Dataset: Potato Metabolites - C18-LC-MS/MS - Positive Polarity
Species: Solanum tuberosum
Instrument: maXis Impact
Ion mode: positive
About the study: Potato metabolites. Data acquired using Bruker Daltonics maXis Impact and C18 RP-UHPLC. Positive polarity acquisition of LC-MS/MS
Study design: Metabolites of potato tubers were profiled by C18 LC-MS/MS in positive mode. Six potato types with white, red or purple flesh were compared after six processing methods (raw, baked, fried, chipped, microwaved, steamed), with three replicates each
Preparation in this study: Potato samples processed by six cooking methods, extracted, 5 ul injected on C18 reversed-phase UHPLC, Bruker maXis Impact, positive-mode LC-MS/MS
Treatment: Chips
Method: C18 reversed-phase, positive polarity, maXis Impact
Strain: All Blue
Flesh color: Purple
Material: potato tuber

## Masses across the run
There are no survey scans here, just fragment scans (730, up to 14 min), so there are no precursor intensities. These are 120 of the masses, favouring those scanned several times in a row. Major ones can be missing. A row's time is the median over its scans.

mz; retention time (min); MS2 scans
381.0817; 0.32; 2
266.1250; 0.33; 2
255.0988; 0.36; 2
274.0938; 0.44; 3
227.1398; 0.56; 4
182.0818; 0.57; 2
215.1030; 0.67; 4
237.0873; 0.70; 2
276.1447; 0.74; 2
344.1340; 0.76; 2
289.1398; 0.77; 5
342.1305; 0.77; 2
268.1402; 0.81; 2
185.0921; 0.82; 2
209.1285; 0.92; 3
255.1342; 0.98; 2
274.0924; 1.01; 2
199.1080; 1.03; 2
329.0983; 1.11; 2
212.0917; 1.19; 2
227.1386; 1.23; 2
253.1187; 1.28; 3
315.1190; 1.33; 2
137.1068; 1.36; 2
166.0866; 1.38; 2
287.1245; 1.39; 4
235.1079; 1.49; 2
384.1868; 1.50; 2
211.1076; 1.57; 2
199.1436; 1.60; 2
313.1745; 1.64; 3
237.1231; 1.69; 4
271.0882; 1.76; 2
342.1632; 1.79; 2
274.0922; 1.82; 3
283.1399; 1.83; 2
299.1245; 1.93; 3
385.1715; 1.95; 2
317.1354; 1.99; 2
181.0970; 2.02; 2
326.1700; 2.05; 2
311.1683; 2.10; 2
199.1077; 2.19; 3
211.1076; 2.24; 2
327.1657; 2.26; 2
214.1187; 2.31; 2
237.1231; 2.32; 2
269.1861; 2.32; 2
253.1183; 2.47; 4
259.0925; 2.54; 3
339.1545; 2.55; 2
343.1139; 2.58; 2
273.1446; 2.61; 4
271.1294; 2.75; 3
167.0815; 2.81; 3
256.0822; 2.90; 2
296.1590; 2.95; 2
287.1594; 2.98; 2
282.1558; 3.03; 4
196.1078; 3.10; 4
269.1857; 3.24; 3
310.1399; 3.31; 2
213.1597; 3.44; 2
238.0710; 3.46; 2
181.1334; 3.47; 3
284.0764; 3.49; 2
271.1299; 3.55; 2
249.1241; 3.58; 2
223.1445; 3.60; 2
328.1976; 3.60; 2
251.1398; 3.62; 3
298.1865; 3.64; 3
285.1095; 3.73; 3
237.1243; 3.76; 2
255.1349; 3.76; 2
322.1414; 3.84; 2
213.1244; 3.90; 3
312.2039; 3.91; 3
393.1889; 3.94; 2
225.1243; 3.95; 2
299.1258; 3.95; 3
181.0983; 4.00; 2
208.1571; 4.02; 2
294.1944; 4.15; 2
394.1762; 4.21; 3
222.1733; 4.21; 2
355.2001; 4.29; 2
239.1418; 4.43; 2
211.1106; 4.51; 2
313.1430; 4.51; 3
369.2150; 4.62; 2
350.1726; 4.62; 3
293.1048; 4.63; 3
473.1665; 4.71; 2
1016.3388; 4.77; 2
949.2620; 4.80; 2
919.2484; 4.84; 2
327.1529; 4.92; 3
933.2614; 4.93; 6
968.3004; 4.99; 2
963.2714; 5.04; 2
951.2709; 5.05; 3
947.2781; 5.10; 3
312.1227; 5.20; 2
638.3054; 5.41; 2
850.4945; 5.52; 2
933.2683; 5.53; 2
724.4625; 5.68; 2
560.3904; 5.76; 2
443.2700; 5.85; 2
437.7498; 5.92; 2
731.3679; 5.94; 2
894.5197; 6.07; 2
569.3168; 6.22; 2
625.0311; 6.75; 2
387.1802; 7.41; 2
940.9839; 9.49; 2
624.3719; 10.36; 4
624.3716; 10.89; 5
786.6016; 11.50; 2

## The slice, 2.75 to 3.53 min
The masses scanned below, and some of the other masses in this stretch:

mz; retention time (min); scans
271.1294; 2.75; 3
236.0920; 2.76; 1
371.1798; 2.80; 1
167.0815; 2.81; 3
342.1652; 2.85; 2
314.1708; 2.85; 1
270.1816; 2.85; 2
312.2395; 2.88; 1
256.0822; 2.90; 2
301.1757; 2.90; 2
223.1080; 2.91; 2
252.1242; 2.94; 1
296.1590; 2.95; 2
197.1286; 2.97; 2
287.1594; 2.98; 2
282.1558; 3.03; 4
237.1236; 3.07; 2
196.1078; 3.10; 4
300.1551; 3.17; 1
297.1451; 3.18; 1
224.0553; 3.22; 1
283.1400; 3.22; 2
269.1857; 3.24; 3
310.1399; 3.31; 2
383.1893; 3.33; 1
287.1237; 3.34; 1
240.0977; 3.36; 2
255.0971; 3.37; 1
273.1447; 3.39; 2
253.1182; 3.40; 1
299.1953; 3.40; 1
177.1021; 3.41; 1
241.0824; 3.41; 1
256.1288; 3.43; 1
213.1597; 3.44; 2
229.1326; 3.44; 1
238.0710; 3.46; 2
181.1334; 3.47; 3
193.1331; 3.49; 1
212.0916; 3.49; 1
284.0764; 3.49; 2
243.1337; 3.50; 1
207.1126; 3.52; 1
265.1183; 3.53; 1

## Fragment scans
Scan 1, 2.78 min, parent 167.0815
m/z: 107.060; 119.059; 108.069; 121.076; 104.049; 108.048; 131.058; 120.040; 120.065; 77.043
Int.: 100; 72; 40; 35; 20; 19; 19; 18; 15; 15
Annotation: C8H11N2O2+; most likely C8H10N2O2 as [M+H]+. No structure assigned. (p = 0.84).
Structure candidates for C8H10N2O2 [M+H]+, most likely first:
  5,7,8,9-tetrahydrooxepino[3,4-b]pyrazin-8-ol, OC1COCc2nccnc2C1 0.20
  other 0.80
Peak assignments:
  104.049 = C7H6N+ (loss of CH5NO2)
  107.060 = C6H7N2+ (loss of C2H4O2)
  108.069 = C6H8N2+•
  119.059 = C7H7N2+ (loss of CH4O2)
  121.076 = C7H9N2+ (loss of CH2O2)

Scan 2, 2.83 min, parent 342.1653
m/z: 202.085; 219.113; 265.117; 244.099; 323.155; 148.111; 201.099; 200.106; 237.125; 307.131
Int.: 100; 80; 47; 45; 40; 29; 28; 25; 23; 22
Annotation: Formula candidates: C15H24N3O6+, score 0.18. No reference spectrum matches.

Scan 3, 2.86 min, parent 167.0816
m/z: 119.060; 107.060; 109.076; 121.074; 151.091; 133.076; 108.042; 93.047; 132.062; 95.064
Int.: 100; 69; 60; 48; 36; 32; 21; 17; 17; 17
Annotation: C8H11N2O2+; most likely C8H10N2O2 as [M+H]+. No structure assigned.

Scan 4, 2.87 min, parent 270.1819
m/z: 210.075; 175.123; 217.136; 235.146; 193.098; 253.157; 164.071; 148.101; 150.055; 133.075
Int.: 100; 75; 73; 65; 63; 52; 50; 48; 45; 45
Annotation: Neutral losses: H2O + NH3 to 235.146. No formula scored well. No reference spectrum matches.

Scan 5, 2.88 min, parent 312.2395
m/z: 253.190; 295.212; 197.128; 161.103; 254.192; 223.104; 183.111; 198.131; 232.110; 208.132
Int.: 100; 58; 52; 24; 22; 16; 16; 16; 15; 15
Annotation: Neutral losses: NH3 to 295.212. No formula scored well. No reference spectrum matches.

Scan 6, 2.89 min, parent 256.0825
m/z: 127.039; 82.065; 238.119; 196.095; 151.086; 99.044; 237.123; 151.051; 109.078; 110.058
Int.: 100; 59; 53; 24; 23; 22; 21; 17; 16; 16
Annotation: Tentative composition C11H14NO6+. Some main peaks are unassigned, so the spectrum may be mixed.

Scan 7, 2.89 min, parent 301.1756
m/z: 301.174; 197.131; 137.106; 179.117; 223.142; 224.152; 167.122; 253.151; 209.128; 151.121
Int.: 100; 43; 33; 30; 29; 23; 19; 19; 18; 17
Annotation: No formula scored well. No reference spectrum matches.

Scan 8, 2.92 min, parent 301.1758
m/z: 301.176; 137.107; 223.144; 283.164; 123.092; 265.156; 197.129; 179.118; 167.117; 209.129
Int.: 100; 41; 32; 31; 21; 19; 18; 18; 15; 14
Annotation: Formula C14H24N2O5 ([M+H]+), rings plus double bonds: 4. No structure assigned.
Peak assignments:
  123.092 = C7H11N2+ (loss of C7H14O5)
  137.107 = C8H13N2+ (loss of C6H12O5)
  167.117 = C9H15N2O+ (loss of C5H10O4)
  179.118 = C10H15N2O+ (loss of C4H10O4)
  197.129 = C10H17N2O2+ (loss of C4H8O3)
  209.129 = C11H17N2O2+ (loss of C3H8O3)
  223.144 = C12H19N2O2+ (loss of C2H6O3)
  265.156 = C14H21N2O3+ (loss of 2 H2O)
  283.164 = C14H23N2O4+ (loss of H2O)
  301.176 = C14H25N2O5+ precursor

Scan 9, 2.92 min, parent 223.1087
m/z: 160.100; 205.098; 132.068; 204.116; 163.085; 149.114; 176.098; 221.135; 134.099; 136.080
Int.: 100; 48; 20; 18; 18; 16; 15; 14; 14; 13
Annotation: C11H15N2O3+; most likely C11H14N2O3 as [M+H]+. No structure assigned. This scan alone may not settle the call. (p = 0.78).
Peak assignments:
  132.068 = C8H8N2+•
  160.100 = C10H12N2+•
  205.098 = C11H13N2O2+ (loss of H2O)

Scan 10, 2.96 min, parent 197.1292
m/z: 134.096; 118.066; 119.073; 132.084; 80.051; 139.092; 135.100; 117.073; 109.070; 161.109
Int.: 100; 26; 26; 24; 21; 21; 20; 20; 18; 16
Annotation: C10H17N2O2+; most likely C10H16N2O2 as [M+H]+. No structure assigned. Some main peaks are unassigned, so the spectrum may be mixed.

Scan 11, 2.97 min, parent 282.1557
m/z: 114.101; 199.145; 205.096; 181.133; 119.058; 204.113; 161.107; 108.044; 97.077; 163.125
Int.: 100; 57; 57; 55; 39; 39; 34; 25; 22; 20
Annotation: Fragments with one fitting formula: 161.107 C10H13N2+. No formula scored well. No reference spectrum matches.

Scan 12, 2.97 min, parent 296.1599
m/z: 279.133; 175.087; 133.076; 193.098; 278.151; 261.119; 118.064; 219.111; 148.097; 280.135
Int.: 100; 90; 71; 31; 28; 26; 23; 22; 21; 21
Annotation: C14H22N3O4+; most likely C14H21N3O4 as [M+H]+. No structure assigned. (p = 0.83).
Peak assignments:
  118.064 = C8H8N+ (loss of C6H14N2O4)
  133.076 = C8H9N2+ (loss of C6H13NO4)
  148.097 = C6H14NO3+ (loss of C8H8N2O)
  175.087 = C10H11N2O+ (loss of C4H11NO3)
  193.098 = C10H13N2O2+ (loss of C4H9NO2)
  219.111 = C12H15N2O2+ (loss of C2H7NO2)
  278.151 = C14H20N3O3+ (loss of H2O)
  279.133 = C14H19N2O4+ (loss of NH3)

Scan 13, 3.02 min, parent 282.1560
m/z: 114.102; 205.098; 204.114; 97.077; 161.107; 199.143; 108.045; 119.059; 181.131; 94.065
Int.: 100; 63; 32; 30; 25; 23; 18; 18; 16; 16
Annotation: Fragments with one fitting formula: 161.107 C10H13N2+, 114.102 C5H12N3+, 97.077 C5H9N2+, 94.065 C6H8N+. Formula candidates: C12H20N5O3+, score 0.45. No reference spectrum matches.

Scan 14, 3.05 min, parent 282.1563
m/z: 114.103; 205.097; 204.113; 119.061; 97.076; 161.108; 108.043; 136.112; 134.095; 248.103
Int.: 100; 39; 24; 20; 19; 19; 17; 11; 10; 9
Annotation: Fragments with one fitting formula: 136.112 C9H14N+, 97.076 C5H9N2+. Formula candidates: C12H20N5O3+, score 0.33. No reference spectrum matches.

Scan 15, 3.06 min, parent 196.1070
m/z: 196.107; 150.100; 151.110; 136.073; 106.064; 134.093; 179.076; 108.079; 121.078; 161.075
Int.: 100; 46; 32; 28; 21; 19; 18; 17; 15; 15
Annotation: The ion is C9H14N3O2+. This scan alone may not settle the call.

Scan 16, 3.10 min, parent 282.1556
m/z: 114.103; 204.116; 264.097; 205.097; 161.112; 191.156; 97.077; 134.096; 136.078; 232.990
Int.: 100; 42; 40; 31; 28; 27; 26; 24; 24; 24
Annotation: Fragments with one fitting formula: 134.096 C9H12N+, 97.077 C5H9N2+. No formula scored well. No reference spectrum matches.

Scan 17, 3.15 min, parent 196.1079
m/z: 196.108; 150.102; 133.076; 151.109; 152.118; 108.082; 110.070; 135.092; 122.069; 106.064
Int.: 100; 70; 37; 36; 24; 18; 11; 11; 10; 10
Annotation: C9H14N3O2+; most likely C9H13N3O2 as [M+H]+. No structure assigned. (p = 0.81).
Peak assignments:
  106.064 = C7H8N+ (loss of C2H6N2O2)
  110.070 = C5H8N3+ (loss of C4H6O2)
  133.076 = C8H9N2+ (loss of CH5NO2)
  135.092 = C8H11N2+ (loss of CH3NO2)
  150.102 = C8H12N3+ (loss of CH2O2)
  151.109 = C8H13N3+•
  152.118 = C8H14N3+ (loss of CO2)
  196.108 = C9H14N3O2+ precursor

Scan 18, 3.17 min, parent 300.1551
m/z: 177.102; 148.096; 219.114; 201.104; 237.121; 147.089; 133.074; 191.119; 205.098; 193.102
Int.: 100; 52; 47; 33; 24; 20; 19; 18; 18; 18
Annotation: Fragments with one fitting formula: 148.096 C6H14NO3+. Formula candidates: C13H22N3O5+, score 0.16. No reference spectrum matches.

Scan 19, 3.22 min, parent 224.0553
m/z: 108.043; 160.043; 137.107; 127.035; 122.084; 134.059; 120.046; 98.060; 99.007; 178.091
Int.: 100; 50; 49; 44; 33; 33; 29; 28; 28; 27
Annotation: Tentative composition C10H10NO5+. Some main peaks are unassigned, so the spectrum may be mixed.

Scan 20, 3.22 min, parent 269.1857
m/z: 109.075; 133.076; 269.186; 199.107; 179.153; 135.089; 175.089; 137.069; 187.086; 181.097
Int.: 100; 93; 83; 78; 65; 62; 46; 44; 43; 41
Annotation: Formula candidates: C14H25N2O3+, score 0.30. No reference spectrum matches.

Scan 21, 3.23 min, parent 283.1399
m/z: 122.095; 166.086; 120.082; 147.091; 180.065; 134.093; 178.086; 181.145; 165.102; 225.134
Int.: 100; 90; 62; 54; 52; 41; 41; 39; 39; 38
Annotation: Formula candidates: C12H19N4O4+, score 0.87. If right, neutral C12H18N4O4, [M+H]+. If C12H19N4O4+: assigned product ions: 225.134 C10H17N4O2+, 181.145 C9H17N4+, 180.065 C9H10NO3+, 178.086 C10H12NO2+, 166.086 C9H12NO2+, 165.102 C9H13N2O+, 147.091 C9H11N2+, 122.095 C8H12N+, 120.082 C8H10N+. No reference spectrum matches.

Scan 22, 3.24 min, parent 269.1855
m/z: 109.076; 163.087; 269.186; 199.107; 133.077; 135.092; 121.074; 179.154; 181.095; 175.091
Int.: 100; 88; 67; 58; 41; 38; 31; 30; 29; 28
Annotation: Fragments with one fitting formula: 109.076 C6H9N2+. Formula candidates: C14H25N2O3+, score 0.10. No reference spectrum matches.

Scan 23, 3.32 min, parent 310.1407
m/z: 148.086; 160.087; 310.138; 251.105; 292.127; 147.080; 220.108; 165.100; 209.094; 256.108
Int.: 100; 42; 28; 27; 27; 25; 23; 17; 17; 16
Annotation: Tentative composition C14H20N3O5+. (p = 0.57).
Structure candidates for C14H19N3O5 [M+H]+, most likely first:
  Cn1cc2cc(NCC(=O)C(O)C(O)C(O)CO)ccc2n1 (in silico) 0.13
  other 0.87
Peak assignments:
  147.080 = C10H11O+ (loss of C4H9N3O4)
  148.086 = C8H10N3+ (loss of C6H10O5)
  160.087 = C9H10N3+ (loss of C5H10O5)
  209.094 = C13H11N3+•
  220.108 = C11H14N3O2+ (loss of C3H6O3)
  256.108 = C14H14N3O2+ (loss of 3 H2O)
  292.127 = C14H18N3O4+ (loss of H2O)
  310.138 = C14H20N3O5+ precursor

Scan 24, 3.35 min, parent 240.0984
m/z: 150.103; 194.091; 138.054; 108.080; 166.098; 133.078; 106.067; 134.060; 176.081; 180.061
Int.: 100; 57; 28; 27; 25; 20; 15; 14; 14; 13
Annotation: Tentative composition C10H14N3O4+. (p = 0.59).
Structure candidates for C10H13N3O4 [M+H]+, most likely first:
  NC(Cn1c2c(c(=O)[nH]c1=O)CCC2)C(=O)O 0.29
  other 0.71
Peak assignments:
  108.080 = C7H10N+ (loss of C3H4N2O4)
  134.060 = C8H8NO+ (loss of C2H6N2O3)
  150.103 = C8H12N3+ (loss of C2H2O4)
  166.098 = C8H12N3O+ (loss of C2H2O3)
  176.081 = C9H10N3O+ (loss of CH2O2 + H2O)
  194.091 = C9H12N3O2+ (loss of CH2O2)

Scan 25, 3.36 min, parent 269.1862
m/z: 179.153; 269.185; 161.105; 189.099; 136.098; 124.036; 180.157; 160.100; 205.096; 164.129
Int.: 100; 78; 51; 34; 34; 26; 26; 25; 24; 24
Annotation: No formula scored well. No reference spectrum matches.

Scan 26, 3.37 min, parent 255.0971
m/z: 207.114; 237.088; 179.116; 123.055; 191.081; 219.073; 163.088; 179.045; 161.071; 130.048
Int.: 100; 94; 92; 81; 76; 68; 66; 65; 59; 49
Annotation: Tentative composition C11H15N2O5+. (p = 0.81).
Peak assignments:
  123.055 = C6H7N2O+ (loss of C5H8O4)
  161.071 = C9H9N2O+ (loss of C2H6O4)
  163.088 = C9H11N2O+ (loss of C2H4O4)
  179.045 = C8H7N2O3+ (loss of C3H8O2)
  191.081 = C10H11N2O2+ (loss of CH2O2 + H2O)
  237.088 = C11H13N2O4+ (loss of H2O)

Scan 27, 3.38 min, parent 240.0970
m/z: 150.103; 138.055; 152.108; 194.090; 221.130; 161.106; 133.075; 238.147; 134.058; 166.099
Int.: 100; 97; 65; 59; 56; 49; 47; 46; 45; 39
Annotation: Formula candidates: C10H14N3O4+, score 0.53. If right, neutral C10H13N3O4, [M+H]+. If C10H14N3O4+: peaks explained: 152.108 C9H14NO+, 150.103 C8H12N3+, 138.055 C7H8NO2+, 133.075 C8H9N2+. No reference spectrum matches.

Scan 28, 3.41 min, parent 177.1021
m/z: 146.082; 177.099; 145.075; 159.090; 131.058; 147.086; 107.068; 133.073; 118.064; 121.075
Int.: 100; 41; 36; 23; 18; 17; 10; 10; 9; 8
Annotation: Tentative composition C10H13N2O+. May be an in-source fragment. Some main peaks are unassigned, so the spectrum may be mixed.

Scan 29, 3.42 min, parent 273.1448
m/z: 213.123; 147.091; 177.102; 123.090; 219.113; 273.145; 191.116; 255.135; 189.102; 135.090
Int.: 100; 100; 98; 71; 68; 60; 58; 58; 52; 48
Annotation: C12H21N2O5+; most likely C12H20N2O5 as [M+H]+. No structure assigned. (p = 0.99). Likely class: Diazines.
Peak assignments:
  135.090 = C8H11N2+ (loss of C4H10O5)
  147.091 = C9H11N2+
  177.102 = C10H13N2O+
  189.102 = C11H13N2O+
  191.116 = C11H15N2O+
  213.123 = C10H17N2O3+ (loss of C2H4O2)
  219.113 = C12H15N2O2+ (loss of 3 H2O)
  255.135 = C12H19N2O4+ (loss of H2O)
  273.145 = C12H21N2O5+ precursor

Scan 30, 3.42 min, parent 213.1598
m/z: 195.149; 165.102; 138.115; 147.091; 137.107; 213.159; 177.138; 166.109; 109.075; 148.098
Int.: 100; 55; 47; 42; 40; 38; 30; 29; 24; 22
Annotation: The ion is C11H21N2O2+. (p = 0.99).
Peak assignments:
  109.075 = C6H9N2+ (loss of C5H12O2)
  137.107 = C8H13N2+ (loss of C3H8O2)
  147.091 = C9H11N2+
  148.098 = C9H12N2+•
  165.102 = C9H13N2O+
  166.109 = C9H14N2O+•
  177.138 = C11H17N2+ (loss of 2 H2O)
  195.149 = C11H19N2O+ (loss of H2O)
  213.159 = C11H21N2O2+ precursor

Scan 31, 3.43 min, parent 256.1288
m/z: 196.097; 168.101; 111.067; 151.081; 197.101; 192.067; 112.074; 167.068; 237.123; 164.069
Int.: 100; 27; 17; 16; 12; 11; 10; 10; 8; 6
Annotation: Formula candidates: C11H18N3O4+, score 0.84. If right, neutral C11H17N3O4, [M+H]+. If C11H18N3O4+: assigned ions: 196.097 C10H14NO3+, 168.101 C9H14NO2+, 164.069 C9H10NO2+. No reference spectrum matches.

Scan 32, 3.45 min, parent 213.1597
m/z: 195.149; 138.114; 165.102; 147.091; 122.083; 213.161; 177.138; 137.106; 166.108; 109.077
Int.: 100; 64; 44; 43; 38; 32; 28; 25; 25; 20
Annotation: C11H21N2O2+; most likely C11H20N2O2 as [M+H]+. No structure assigned. (p = 0.98).
Peak assignments:
  109.077 = C6H9N2+ (loss of C5H12O2)
  122.083 = C7H10N2+•
  147.091 = C9H11N2+
  165.102 = C9H13N2O+
  177.138 = C11H17N2+ (loss of 2 H2O)
  195.149 = C11H19N2O+ (loss of H2O)
  213.161 = C11H21N2O2+ precursor

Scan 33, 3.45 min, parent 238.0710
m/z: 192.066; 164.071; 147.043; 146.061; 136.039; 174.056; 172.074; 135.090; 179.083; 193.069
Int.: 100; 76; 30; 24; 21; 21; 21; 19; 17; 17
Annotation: C11H12NO5+; most likely C11H11NO5 as [M+H]+. No structure assigned. (p = 0.94).
Peak assignments:
  136.039 = C7H6NO2+ (loss of C4H6O3)
  146.061 = C9H8NO+ (loss of C2H4O4)
  147.043 = C9H7O2+ (loss of C2H5NO3)
  164.071 = C9H10NO2+ (loss of C2H2O3)
  174.056 = C10H8NO2+ (loss of CH2O2 + H2O)
  192.066 = C10H10NO3+ (loss of CH2O2)

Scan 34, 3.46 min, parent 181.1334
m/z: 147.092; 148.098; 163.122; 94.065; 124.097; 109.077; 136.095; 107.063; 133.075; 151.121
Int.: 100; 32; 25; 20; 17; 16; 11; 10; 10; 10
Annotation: C10H17N2O+; most likely C10H16N2O as [M+H]+. No structure assigned. This scan alone may not settle the call. (p = 0.77).
Peak assignments:
  94.065 = C6H8N+ (loss of C4H9NO)
  133.075 = C8H9N2+
  147.092 = C9H11N2+
  163.122 = C10H15N2+ (loss of H2O)

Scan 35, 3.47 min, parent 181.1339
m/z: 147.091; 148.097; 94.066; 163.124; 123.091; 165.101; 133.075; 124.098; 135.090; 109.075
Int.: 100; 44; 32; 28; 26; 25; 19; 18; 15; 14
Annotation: C10H17N2O+; most likely C10H16N2O as [M+H]+. No structure assigned. (p = 0.97).
Peak assignments:
  94.066 = C6H8N+ (loss of C4H9NO)
  109.075 = C6H9N2+ (loss of C4H8O)
  123.091 = C7H11N2+ (loss of C3H6O)
  133.075 = C8H9N2+
  135.090 = C8H11N2+ (loss of C2H6O)
  147.091 = C9H11N2+
  163.124 = C10H15N2+ (loss of H2O)
  165.101 = C9H13N2O+ (loss of CH4)

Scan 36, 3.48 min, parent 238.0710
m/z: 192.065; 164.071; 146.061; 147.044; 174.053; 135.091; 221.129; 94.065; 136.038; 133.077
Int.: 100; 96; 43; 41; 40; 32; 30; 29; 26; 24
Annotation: The ion is C11H12NO5+. (p = 0.97).
Peak assignments:
  94.065 = C6H8N+ (loss of C5H4O5)
  146.061 = C9H8NO+ (loss of C2H4O4)
  147.044 = C9H7O2+ (loss of C2H5NO3)
  164.071 = C9H10NO2+ (loss of C2H2O3)
  192.065 = C10H10NO3+ (loss of CH2O2)

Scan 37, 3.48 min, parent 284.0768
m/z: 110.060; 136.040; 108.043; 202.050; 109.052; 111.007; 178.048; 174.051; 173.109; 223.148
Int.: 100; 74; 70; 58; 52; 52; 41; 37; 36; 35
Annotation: Tentative composition C12H14NO7+.

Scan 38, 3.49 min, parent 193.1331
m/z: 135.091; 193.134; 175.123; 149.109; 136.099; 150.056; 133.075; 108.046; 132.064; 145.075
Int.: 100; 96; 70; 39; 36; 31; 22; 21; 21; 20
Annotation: The ion is C11H17N2O+. (p = 0.96).
Peak assignments:
  133.075 = C8H9N2+ (loss of C3H8O)
  135.091 = C8H11N2+ (loss of C3H6O)
  136.099 = C8H12N2+•
  145.075 = C9H9N2+
  175.123 = C11H15N2+ (loss of H2O)
  193.134 = C11H17N2O+ precursor

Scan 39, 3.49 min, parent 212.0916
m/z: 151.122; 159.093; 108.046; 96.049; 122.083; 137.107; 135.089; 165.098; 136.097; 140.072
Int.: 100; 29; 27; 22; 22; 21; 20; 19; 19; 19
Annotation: Tentative composition C10H14NO4+. Some main peaks are unassigned, so the spectrum may be mixed.

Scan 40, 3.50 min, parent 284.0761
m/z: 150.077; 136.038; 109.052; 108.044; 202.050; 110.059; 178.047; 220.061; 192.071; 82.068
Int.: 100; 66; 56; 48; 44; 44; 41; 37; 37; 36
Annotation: Tentative composition C12H14NO7+.

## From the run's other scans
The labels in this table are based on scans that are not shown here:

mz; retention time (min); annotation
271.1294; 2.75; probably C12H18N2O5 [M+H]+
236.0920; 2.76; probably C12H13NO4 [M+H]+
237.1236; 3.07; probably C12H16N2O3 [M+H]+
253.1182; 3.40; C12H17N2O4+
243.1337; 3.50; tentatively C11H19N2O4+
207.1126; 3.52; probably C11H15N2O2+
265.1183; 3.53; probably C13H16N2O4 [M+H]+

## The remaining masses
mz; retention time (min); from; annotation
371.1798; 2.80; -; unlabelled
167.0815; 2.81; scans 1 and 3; probably C8H10N2O2 [M+H]+
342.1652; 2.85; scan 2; unlabelled
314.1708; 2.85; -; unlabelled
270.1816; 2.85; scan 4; unlabelled
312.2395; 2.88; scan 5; unlabelled
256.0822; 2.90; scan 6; tentatively C11H14NO6+ (the spectrum may be mixed)
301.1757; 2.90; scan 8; probably C14H24N2O5 [M+H]+
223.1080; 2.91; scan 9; probably C11H14N2O3 [M+H]+
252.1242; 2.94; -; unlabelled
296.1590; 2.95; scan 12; probably C14H21N3O4 [M+H]+
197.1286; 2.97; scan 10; probably C10H16N2O2 [M+H]+ (the spectrum may be mixed)
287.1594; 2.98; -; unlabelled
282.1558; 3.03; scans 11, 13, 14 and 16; unlabelled
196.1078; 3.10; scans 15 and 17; probably C9H13N3O2 [M+H]+
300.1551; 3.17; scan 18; unlabelled
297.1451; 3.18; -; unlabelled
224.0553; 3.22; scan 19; tentatively C10H10NO5+ (the spectrum may be mixed)
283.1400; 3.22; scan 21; unlabelled
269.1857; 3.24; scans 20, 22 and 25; unlabelled
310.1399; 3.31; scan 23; tentatively C14H20N3O5+
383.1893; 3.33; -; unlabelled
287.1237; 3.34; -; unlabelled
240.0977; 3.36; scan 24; tentatively C10H14N3O4+
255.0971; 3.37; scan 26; tentatively C11H15N2O5+
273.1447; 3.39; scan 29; probably C12H20N2O5 [M+H]+
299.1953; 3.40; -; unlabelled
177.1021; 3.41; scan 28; tentatively C10H13N2O+ (the spectrum may be mixed)
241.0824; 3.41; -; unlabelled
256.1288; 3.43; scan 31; unlabelled
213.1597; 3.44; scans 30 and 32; probably C11H20N2O2 [M+H]+
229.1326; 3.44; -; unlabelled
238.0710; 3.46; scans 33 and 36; probably C11H11NO5 [M+H]+
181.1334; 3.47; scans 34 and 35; probably C10H16N2O [M+H]+
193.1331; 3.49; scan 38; C11H17N2O+
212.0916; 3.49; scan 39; tentatively C10H14NO4+ (the spectrum may be mixed)
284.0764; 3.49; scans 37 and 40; tentatively C12H14NO7+